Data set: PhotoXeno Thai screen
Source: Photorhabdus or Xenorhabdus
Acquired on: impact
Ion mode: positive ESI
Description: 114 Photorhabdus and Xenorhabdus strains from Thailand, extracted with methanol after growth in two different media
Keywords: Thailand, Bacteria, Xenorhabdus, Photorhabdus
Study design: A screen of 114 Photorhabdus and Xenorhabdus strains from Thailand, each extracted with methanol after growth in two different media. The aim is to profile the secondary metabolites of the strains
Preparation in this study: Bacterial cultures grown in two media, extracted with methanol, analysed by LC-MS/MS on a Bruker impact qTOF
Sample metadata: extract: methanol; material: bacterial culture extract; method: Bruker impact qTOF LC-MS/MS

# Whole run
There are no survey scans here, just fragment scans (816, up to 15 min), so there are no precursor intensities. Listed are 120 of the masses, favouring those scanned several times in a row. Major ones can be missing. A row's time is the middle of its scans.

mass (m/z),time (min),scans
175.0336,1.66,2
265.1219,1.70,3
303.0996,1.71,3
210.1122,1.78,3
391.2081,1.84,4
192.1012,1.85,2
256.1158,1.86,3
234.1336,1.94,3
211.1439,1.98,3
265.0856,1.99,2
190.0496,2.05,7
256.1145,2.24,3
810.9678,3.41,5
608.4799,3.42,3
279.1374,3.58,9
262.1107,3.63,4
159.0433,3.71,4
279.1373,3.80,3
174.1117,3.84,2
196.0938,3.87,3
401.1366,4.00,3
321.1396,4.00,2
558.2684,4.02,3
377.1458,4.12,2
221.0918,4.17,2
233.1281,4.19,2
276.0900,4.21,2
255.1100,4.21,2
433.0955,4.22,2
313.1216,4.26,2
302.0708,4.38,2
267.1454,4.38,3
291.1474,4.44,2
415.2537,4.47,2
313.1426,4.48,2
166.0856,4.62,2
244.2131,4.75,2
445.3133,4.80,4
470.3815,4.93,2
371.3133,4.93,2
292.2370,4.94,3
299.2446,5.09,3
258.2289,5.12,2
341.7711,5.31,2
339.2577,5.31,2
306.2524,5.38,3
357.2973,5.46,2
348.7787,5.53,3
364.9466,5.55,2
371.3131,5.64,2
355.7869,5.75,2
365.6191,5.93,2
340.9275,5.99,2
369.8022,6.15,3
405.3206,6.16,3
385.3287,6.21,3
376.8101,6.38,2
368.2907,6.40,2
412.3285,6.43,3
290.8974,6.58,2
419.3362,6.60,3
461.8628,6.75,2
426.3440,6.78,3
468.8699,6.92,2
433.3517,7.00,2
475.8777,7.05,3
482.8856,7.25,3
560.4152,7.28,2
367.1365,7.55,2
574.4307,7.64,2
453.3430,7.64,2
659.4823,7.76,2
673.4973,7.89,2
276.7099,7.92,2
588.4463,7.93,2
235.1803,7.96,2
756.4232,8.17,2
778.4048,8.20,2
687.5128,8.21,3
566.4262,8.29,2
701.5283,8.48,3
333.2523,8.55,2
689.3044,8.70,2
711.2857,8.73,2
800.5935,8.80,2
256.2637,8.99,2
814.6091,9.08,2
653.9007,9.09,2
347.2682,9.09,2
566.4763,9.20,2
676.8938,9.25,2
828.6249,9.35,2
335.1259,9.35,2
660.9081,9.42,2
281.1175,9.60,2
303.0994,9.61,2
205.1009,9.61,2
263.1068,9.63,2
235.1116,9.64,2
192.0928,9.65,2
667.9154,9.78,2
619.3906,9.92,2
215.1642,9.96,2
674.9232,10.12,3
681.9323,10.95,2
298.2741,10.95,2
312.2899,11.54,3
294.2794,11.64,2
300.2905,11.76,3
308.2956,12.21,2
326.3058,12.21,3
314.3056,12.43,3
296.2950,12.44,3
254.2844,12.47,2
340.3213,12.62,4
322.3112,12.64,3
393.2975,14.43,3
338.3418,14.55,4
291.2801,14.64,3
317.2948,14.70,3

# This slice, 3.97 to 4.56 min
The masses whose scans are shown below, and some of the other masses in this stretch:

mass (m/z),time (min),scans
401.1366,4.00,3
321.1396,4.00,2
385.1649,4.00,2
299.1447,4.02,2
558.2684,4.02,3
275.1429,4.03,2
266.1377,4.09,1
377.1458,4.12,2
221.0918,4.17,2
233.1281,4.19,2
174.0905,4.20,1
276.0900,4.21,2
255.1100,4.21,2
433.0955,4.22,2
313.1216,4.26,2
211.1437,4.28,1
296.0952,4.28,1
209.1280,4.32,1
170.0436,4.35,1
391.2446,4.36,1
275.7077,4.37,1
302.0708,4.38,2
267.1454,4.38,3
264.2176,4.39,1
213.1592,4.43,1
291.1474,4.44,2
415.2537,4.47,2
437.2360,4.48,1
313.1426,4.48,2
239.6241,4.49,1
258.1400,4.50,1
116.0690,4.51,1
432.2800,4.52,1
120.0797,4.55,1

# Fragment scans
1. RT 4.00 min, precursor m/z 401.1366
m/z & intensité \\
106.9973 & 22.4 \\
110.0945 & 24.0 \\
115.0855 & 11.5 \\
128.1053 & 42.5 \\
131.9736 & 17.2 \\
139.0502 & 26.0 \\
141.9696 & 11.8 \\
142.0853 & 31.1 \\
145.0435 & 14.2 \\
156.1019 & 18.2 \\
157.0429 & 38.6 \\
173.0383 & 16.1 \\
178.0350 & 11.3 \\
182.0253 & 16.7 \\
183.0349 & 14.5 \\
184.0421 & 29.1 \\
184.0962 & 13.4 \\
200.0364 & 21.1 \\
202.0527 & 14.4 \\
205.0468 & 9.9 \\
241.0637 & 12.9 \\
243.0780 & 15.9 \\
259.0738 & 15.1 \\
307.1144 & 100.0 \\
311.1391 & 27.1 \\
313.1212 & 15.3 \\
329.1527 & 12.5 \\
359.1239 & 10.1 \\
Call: Precursor loses C2H2O to 359.1239. Fragments with one fitting formula: 115.0855 C5H11N2O+. Tentative formulas, best first: C17H25N2O7S+, score 0.22. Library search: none.

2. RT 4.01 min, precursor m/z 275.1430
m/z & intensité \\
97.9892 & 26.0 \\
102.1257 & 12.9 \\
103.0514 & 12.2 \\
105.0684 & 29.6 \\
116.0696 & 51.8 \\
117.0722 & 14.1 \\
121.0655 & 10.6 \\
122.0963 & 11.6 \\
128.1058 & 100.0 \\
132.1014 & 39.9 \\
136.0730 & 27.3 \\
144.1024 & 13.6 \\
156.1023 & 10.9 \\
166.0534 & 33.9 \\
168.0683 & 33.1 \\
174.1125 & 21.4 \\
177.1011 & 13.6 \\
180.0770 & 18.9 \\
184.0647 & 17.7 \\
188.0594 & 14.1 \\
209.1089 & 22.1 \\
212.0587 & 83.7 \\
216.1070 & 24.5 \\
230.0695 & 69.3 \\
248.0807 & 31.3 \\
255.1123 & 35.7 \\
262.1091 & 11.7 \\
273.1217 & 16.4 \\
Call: Fragments with one fitting formula: 122.0963 C8H12N+, 116.0696 C5H10NO2+, 102.1257 C6H16N+. No confident formula. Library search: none.

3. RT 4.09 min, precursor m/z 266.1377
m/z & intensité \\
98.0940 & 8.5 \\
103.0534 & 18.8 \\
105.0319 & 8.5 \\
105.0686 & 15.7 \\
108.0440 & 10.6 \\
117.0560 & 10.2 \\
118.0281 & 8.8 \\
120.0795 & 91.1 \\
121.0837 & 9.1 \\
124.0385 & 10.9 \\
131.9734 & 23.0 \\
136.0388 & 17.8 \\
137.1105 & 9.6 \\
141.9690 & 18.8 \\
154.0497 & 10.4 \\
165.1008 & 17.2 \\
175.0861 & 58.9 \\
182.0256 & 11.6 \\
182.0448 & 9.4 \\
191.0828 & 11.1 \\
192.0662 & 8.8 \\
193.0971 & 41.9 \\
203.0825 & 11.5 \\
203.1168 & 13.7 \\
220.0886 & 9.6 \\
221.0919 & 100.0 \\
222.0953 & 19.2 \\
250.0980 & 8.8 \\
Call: Precursor loses C6H10O4 to 120.0795. Fragments with one fitting formula: 98.0940 C6H12N+. No confident formula. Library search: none.

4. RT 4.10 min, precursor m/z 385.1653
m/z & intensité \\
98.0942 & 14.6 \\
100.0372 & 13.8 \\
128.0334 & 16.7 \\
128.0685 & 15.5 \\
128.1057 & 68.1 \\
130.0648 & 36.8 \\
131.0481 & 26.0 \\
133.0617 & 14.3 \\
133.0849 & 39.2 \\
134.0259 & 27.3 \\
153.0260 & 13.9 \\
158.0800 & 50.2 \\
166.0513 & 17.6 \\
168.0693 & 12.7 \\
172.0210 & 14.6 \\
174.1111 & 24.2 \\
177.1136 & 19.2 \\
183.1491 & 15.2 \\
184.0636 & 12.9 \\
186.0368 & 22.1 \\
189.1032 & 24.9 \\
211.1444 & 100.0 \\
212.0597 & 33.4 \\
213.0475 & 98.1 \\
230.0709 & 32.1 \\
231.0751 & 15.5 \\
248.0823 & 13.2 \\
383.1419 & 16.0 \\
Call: Fragments with one fitting formula: 130.0648 C9H8N+, 98.0942 C6H12N+. Often a marker: 130.0648 (indole methylene); isomers are possible. No confident formula. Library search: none.

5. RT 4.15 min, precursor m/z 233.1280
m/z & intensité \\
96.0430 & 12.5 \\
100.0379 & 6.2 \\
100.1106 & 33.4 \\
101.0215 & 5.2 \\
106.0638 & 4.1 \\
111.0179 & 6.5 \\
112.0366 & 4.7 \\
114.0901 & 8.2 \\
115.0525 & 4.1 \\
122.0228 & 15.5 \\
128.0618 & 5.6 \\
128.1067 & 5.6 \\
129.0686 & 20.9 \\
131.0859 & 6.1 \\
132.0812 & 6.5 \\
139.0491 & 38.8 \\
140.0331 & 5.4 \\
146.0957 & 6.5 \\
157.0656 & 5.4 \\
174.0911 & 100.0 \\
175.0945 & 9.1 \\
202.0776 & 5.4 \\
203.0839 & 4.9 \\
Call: Best ion formula, uncertain: C13H17N2O2+. This scan alone may not settle the call. Estimated probability 0.80.
Annotated peaks:
- 96.0430 = C5H6NO+
- 100.0379 = C4H6NO2+
- 106.0638 = C7H8N+
- 111.0179 = C4H3N2O2+
- 114.0901 = C6H12NO+
- 115.0525 = C9H7+
- 122.0228 = C6H4NO2+
- 128.1067 = C7H14NO+
- 129.0686 = C10H9+
- 131.0859 = C10H11+
- 132.0812 = C9H10N+
- 139.0491 = C6H7N2O2+ (loss of C7H10)
- 146.0957 = C10H12N+ (loss of C3H5NO2)
- 157.0656 = C11H9O+ (loss of C2H8N2O)
- 174.0911 = C11H12NO+ (loss of C2H5NO)

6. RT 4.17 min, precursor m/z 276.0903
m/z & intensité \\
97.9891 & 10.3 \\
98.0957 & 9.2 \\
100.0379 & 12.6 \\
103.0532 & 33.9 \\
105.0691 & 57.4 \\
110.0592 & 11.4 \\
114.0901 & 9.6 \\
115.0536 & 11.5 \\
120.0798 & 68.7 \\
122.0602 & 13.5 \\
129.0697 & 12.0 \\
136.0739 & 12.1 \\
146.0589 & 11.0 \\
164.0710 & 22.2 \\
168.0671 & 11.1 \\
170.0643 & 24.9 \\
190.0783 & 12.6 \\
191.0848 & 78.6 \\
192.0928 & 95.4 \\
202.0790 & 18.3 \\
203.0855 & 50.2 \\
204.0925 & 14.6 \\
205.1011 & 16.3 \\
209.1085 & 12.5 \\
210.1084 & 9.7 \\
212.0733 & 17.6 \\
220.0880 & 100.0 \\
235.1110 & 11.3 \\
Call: Precursor loses CH2O2 + H2O to 212.0733. Fragments with one fitting formula: 98.0957 C6H12N+. No confident formula. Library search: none.

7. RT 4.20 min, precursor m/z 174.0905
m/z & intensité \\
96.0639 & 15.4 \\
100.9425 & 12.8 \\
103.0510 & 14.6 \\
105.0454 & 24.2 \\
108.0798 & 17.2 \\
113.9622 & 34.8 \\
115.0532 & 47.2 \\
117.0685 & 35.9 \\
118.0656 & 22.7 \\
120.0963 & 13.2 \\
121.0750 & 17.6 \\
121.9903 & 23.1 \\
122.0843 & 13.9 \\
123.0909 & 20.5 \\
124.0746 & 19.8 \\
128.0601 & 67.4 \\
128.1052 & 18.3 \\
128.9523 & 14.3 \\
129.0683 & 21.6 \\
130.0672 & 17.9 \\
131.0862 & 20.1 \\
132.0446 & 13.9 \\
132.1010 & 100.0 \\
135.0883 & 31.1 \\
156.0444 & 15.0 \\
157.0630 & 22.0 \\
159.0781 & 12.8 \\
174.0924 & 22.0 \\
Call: Best ion formula, uncertain: C11H12NO+. Some main peaks are unassigned, so the spectrum may be mixed.

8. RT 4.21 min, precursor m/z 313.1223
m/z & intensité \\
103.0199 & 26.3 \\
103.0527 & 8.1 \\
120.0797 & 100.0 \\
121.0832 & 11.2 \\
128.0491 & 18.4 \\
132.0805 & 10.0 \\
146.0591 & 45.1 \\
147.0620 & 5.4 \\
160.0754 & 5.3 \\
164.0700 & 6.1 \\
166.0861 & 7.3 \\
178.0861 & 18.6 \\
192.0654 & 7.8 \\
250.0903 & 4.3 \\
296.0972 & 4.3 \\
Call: Likely formula C14H20N2O4S ([M+H]+, ion C14H21N2O4S+). Estimated probability 0.78.
Possible structures for C14H20N2O4S [M+H]+ (probability):
- CSCC(N)C(O)C(=O)NC(Cc1ccccc1)C(=O)O (in silico) (10%)
- other (90%)
Annotated peaks:
- 103.0199 = C4H7OS+
- 103.0527 = C8H7+
- 120.0797 = C8H10N+
- 128.0491 = C9H6N+
- 132.0805 = C9H10N+
- 146.0591 = C9H8NO+
- 160.0754 = C10H10NO+
- 164.0700 = C9H10NO2+
- 166.0861 = C9H12NO2+
- 178.0861 = C10H12NO2+
- 192.0654 = C10H10NO3+
- 250.0903 = C13H16NO2S+ (loss of CH5NO2)

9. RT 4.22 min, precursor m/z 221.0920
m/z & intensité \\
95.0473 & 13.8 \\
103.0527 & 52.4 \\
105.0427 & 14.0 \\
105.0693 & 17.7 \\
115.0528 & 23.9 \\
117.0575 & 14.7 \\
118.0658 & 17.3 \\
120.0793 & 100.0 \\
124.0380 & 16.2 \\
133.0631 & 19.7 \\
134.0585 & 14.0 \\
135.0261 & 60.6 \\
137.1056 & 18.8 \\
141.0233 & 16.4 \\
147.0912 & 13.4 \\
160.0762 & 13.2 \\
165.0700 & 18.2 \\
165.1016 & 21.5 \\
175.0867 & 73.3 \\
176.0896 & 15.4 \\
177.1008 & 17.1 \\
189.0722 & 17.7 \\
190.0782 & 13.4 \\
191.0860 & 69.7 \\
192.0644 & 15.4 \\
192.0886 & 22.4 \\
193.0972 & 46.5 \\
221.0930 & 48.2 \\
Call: Precursor loses CO to 193.0972, CO2 to 177.1008, CH2O2 to 175.0867, C2H2O3 to 147.0912. No confident formula. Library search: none.

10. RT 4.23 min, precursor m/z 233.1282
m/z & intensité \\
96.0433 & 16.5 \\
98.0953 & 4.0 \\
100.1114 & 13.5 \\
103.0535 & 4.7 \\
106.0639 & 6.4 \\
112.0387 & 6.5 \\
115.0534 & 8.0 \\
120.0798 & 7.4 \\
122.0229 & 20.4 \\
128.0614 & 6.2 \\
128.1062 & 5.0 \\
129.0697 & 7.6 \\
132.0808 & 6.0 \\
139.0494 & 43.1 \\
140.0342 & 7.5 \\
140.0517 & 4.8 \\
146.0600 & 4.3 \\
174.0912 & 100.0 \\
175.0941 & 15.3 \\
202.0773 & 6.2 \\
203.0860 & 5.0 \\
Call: Best ion formula, uncertain: C13H17N2O2+. This scan alone may not settle the call. Estimated probability 0.79.
Annotated peaks:
- 96.0433 = C5H6NO+
- 98.0953 = C6H12N+
- 103.0535 = C8H7+
- 106.0639 = C7H8N+
- 112.0387 = C5H6NO2+
- 115.0534 = C9H7+
- 120.0798 = C8H10N+
- 122.0229 = C6H4NO2+
- 128.1062 = C7H14NO+
- 129.0697 = C10H9+
- 132.0808 = C9H10N+
- 139.0494 = C6H7N2O2+ (loss of C7H10)
- 146.0600 = C9H8NO+ (loss of C4H9NO)
- 174.0912 = C11H12NO+ (loss of C2H5NO)

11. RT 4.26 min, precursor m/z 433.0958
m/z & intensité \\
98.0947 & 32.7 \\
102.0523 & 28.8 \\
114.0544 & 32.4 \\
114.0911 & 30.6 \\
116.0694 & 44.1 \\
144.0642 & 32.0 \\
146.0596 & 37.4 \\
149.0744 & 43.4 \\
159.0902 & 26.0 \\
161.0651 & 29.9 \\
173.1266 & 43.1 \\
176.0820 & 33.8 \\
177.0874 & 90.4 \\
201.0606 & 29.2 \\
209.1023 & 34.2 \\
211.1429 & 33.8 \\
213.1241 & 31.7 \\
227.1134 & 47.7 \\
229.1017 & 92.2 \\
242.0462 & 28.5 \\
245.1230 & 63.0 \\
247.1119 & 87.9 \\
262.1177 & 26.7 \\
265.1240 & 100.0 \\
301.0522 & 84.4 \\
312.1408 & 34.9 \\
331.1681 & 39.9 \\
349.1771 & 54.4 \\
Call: Precursor loses C5H8O4 to 301.0522. Fragments with one fitting formula: 116.0694 C5H10NO2+, 98.0947 C6H12N+. No confident formula. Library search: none.

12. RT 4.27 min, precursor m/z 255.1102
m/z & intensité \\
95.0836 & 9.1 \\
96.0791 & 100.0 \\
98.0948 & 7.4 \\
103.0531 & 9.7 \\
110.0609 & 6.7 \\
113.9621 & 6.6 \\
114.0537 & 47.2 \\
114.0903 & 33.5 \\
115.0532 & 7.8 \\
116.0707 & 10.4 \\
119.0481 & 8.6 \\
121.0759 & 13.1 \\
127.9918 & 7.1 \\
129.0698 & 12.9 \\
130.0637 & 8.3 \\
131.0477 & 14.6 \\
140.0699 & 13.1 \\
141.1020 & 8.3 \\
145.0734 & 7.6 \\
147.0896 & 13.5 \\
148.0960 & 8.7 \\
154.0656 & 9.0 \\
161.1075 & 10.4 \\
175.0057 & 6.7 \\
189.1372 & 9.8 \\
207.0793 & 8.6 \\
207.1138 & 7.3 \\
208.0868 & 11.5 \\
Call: Tentative formulas, best first: C15H15N2O2+, score 0.63. Top candidate: [M+H]+ of C15H14N2O2. If C15H15N2O2+: peaks explained: 154.0656 C11H8N+, 147.0896 C9H11N2+, 145.0734 C9H9N2+, 140.0699 C7H10NO2+, 131.0477 C9H7O+, 130.0637 C9H8N+, 129.0698 C10H9+, 121.0759 C7H9N2+, 119.0481 C8H7O+, 116.0707 C5H10NO2+, 115.0532 C9H7+, 114.0537 C5H8NO2+, 110.0609 C6H8NO+, 103.0531 C8H7+, 96.0791 C6H10N+, 95.0836 C7H11+. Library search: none.

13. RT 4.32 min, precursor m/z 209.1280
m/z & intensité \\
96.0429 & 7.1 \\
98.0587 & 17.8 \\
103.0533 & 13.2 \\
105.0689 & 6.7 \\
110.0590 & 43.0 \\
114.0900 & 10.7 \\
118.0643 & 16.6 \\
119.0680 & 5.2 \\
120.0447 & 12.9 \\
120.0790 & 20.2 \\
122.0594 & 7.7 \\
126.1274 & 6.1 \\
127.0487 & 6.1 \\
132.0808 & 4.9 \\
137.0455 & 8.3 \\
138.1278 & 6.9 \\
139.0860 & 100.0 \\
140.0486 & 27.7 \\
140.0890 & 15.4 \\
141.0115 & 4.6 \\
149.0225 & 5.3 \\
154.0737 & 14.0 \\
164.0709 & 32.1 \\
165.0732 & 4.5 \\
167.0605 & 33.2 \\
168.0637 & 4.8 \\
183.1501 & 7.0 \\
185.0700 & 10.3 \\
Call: Precursor loses C2H7N to 164.0709, C3H9NO2 to 118.0643. Fragments with one fitting formula: 138.1278 C9H16N+, 126.1274 C8H16N+. No confident formula. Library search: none.

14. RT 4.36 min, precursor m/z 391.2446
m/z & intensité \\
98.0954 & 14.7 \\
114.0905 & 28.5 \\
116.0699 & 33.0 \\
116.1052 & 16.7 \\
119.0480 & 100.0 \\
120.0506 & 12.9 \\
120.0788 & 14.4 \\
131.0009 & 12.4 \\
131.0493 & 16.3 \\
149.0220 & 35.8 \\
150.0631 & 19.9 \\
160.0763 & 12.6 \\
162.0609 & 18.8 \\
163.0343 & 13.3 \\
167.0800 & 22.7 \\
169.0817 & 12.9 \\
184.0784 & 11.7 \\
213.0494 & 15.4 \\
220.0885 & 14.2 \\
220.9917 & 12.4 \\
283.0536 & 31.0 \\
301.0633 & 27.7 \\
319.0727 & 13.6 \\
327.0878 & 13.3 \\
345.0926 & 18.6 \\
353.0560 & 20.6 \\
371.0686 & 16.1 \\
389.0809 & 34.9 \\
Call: Fragments with one fitting formula: 116.0699 C5H10NO2+, 98.0954 C6H12N+. No confident formula. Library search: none.

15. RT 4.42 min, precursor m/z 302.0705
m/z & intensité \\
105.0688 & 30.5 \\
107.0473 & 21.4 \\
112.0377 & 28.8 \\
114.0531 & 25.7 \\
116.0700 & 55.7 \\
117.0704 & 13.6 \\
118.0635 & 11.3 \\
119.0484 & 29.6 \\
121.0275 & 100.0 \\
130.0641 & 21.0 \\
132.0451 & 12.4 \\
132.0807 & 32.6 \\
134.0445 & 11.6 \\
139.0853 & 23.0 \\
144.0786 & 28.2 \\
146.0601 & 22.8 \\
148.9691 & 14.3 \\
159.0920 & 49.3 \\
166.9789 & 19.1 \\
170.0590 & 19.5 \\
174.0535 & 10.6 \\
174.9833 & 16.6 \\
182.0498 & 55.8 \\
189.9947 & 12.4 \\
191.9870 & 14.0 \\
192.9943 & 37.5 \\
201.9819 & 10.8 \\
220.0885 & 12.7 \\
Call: Fragments with one fitting formula: 116.0700 C5H10NO2+. Tentative formulas, best first: C12H17ClN3O2S+, score 0.19. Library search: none.

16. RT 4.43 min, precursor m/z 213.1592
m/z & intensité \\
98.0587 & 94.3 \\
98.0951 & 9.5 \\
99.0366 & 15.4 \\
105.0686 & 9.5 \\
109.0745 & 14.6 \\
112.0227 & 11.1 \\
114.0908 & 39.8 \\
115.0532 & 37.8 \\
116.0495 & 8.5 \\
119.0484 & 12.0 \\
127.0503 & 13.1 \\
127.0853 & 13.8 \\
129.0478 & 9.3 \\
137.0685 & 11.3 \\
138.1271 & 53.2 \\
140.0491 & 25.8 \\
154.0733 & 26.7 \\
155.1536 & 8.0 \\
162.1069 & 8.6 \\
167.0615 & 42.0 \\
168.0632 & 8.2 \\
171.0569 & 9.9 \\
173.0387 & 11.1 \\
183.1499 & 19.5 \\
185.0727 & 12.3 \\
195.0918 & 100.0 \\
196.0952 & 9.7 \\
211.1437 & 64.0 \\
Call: Ion formula C11H21N2O2+; adduct and structure open. This scan alone may not settle the call.

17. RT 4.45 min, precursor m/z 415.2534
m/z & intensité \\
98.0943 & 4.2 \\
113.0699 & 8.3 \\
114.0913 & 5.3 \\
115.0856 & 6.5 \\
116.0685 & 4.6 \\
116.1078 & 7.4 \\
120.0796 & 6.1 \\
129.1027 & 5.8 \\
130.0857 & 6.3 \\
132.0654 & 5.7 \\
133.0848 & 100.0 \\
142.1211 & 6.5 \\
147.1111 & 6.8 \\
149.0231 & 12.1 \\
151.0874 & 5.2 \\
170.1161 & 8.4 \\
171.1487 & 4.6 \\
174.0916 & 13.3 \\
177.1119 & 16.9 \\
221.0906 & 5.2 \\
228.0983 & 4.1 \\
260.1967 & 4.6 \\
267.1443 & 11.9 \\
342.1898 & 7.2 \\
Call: Best ion formula, uncertain: C18H39O10+. This ion alone may not settle the call. Estimated probability 0.52.
Annotated peaks:
- 133.0848 = C6H13O3+
- 149.0231 = C8H5O3+
- 177.1119 = C8H17O4+
- 267.1443 = C11H23O7+

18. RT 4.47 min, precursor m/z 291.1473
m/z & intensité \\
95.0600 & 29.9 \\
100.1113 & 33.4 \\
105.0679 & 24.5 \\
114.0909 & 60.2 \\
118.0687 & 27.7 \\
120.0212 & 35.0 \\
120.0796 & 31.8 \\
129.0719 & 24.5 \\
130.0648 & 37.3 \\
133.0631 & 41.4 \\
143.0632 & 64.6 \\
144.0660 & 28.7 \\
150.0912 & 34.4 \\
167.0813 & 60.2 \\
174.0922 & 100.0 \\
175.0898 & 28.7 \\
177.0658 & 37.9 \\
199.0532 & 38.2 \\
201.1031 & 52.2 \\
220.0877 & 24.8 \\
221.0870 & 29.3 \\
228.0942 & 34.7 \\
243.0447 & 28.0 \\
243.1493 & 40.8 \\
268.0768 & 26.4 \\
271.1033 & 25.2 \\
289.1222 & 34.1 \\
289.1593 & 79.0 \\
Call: Fragments with one fitting formula: 100.1113 C6H14N+. No confident formula. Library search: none.

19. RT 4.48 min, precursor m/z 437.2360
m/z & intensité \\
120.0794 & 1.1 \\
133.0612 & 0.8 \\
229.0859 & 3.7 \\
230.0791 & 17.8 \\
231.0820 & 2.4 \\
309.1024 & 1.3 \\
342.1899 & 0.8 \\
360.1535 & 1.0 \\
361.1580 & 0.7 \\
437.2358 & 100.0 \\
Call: [M+Na]+ of C18H38O10; a weak lead is Nonaethylene glycol, OCCOCCOCCOCCOCCOCCOCCOCCOCCO or something close to it. This ion alone may not settle the call. Estimated probability 0.68.

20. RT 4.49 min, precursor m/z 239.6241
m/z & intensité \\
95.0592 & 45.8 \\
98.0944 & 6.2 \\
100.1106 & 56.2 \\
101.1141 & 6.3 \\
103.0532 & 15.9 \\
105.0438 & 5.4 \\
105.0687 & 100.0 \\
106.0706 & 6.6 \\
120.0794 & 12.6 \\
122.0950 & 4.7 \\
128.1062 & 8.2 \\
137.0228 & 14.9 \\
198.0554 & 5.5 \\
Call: No confident formula. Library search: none.

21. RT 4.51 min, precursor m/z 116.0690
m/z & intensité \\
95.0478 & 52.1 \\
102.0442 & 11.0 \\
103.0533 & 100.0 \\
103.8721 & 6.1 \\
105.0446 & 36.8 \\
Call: Best ion formula, uncertain: C5H10NO2+. May be an in-source fragment. Some main peaks are unassigned, so the spectrum may be mixed.

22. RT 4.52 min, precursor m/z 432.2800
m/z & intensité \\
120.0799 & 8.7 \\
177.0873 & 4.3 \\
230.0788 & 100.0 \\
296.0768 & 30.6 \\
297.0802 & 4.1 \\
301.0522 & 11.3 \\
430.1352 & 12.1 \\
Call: Comes out with scan 19, and the two masses fit one molecule, C18H38O10, as [M+Na]+ there and [M+NH4]+ here. That would make the ion C18H42NO10+.

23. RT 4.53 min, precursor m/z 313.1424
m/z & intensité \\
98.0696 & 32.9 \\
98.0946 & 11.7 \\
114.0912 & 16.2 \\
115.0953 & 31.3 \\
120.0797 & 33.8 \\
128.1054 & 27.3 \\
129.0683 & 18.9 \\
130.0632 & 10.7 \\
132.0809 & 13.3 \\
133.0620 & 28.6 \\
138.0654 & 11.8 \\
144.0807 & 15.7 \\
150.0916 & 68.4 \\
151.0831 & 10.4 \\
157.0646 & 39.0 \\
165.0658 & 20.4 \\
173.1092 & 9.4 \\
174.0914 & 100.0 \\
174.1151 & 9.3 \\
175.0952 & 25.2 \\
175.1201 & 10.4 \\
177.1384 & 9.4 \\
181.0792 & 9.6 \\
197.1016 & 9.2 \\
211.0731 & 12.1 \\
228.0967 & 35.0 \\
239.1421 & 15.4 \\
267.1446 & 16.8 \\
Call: Precursor loses C2H2O3 to 239.1421. Fragments with one fitting formula: 115.0953 C4H11N4+, 98.0946 C6H12N+. No confident formula. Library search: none.

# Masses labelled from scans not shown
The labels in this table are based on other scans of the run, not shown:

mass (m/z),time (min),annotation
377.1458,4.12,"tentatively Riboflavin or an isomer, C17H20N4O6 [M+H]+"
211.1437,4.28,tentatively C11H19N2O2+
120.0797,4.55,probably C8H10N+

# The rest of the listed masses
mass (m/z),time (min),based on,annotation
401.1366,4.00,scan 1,unlabelled
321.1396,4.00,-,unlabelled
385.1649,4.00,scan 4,unlabelled
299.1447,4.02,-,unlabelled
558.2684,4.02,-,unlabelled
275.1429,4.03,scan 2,unlabelled
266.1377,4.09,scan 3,unlabelled
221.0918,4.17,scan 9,unlabelled
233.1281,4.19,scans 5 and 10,tentatively C13H17N2O2+
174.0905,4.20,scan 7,tentatively C11H12NO+ (the spectrum may be mixed)
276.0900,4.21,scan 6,unlabelled
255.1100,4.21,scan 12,unlabelled
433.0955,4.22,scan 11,unlabelled
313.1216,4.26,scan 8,probably C14H20N2O4S [M+H]+
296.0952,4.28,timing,probably [M+H-NH3]+ of the molecule that gives 313.1216 (C14H20N2O4S)
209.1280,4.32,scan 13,unlabelled
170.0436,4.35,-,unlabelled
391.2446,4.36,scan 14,unlabelled
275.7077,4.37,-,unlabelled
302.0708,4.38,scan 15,unlabelled
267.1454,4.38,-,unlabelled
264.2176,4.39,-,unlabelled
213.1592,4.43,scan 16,probably C11H21N2O2+
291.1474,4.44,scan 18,unlabelled
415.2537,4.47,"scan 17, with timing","probably [M+H]+ of the molecule that gives 437.2360 (tentatively Nonaethylene glycol or an isomer), usually a lab contaminant"
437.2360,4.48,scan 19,"tentatively Nonaethylene glycol or an isomer, C18H38O10 [M+Na]+, usually a lab contaminant"
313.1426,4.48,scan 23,unlabelled
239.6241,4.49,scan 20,unlabelled
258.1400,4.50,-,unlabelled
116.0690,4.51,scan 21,tentatively C5H10NO2+ (the spectrum may be mixed)
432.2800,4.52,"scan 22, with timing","probably [M+NH4]+ of the molecule that gives 437.2360 (tentatively Nonaethylene glycol or an isomer), usually a lab contaminant"

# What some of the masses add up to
- At 4.26 min, 2 masses probably come from one molecule, C14H20N2O4S: 313.1216 [M+H]+ and 296.0952 [M+H-NH3]+.
- At 4.48 min, 3 masses probably come from one molecule, tentatively Nonaethylene glycol or an isomer (C18H38O10), usually a lab contaminant: 437.2360 [M+Na]+, 415.2537 [M+H]+ and 432.2800 [M+NH4]+.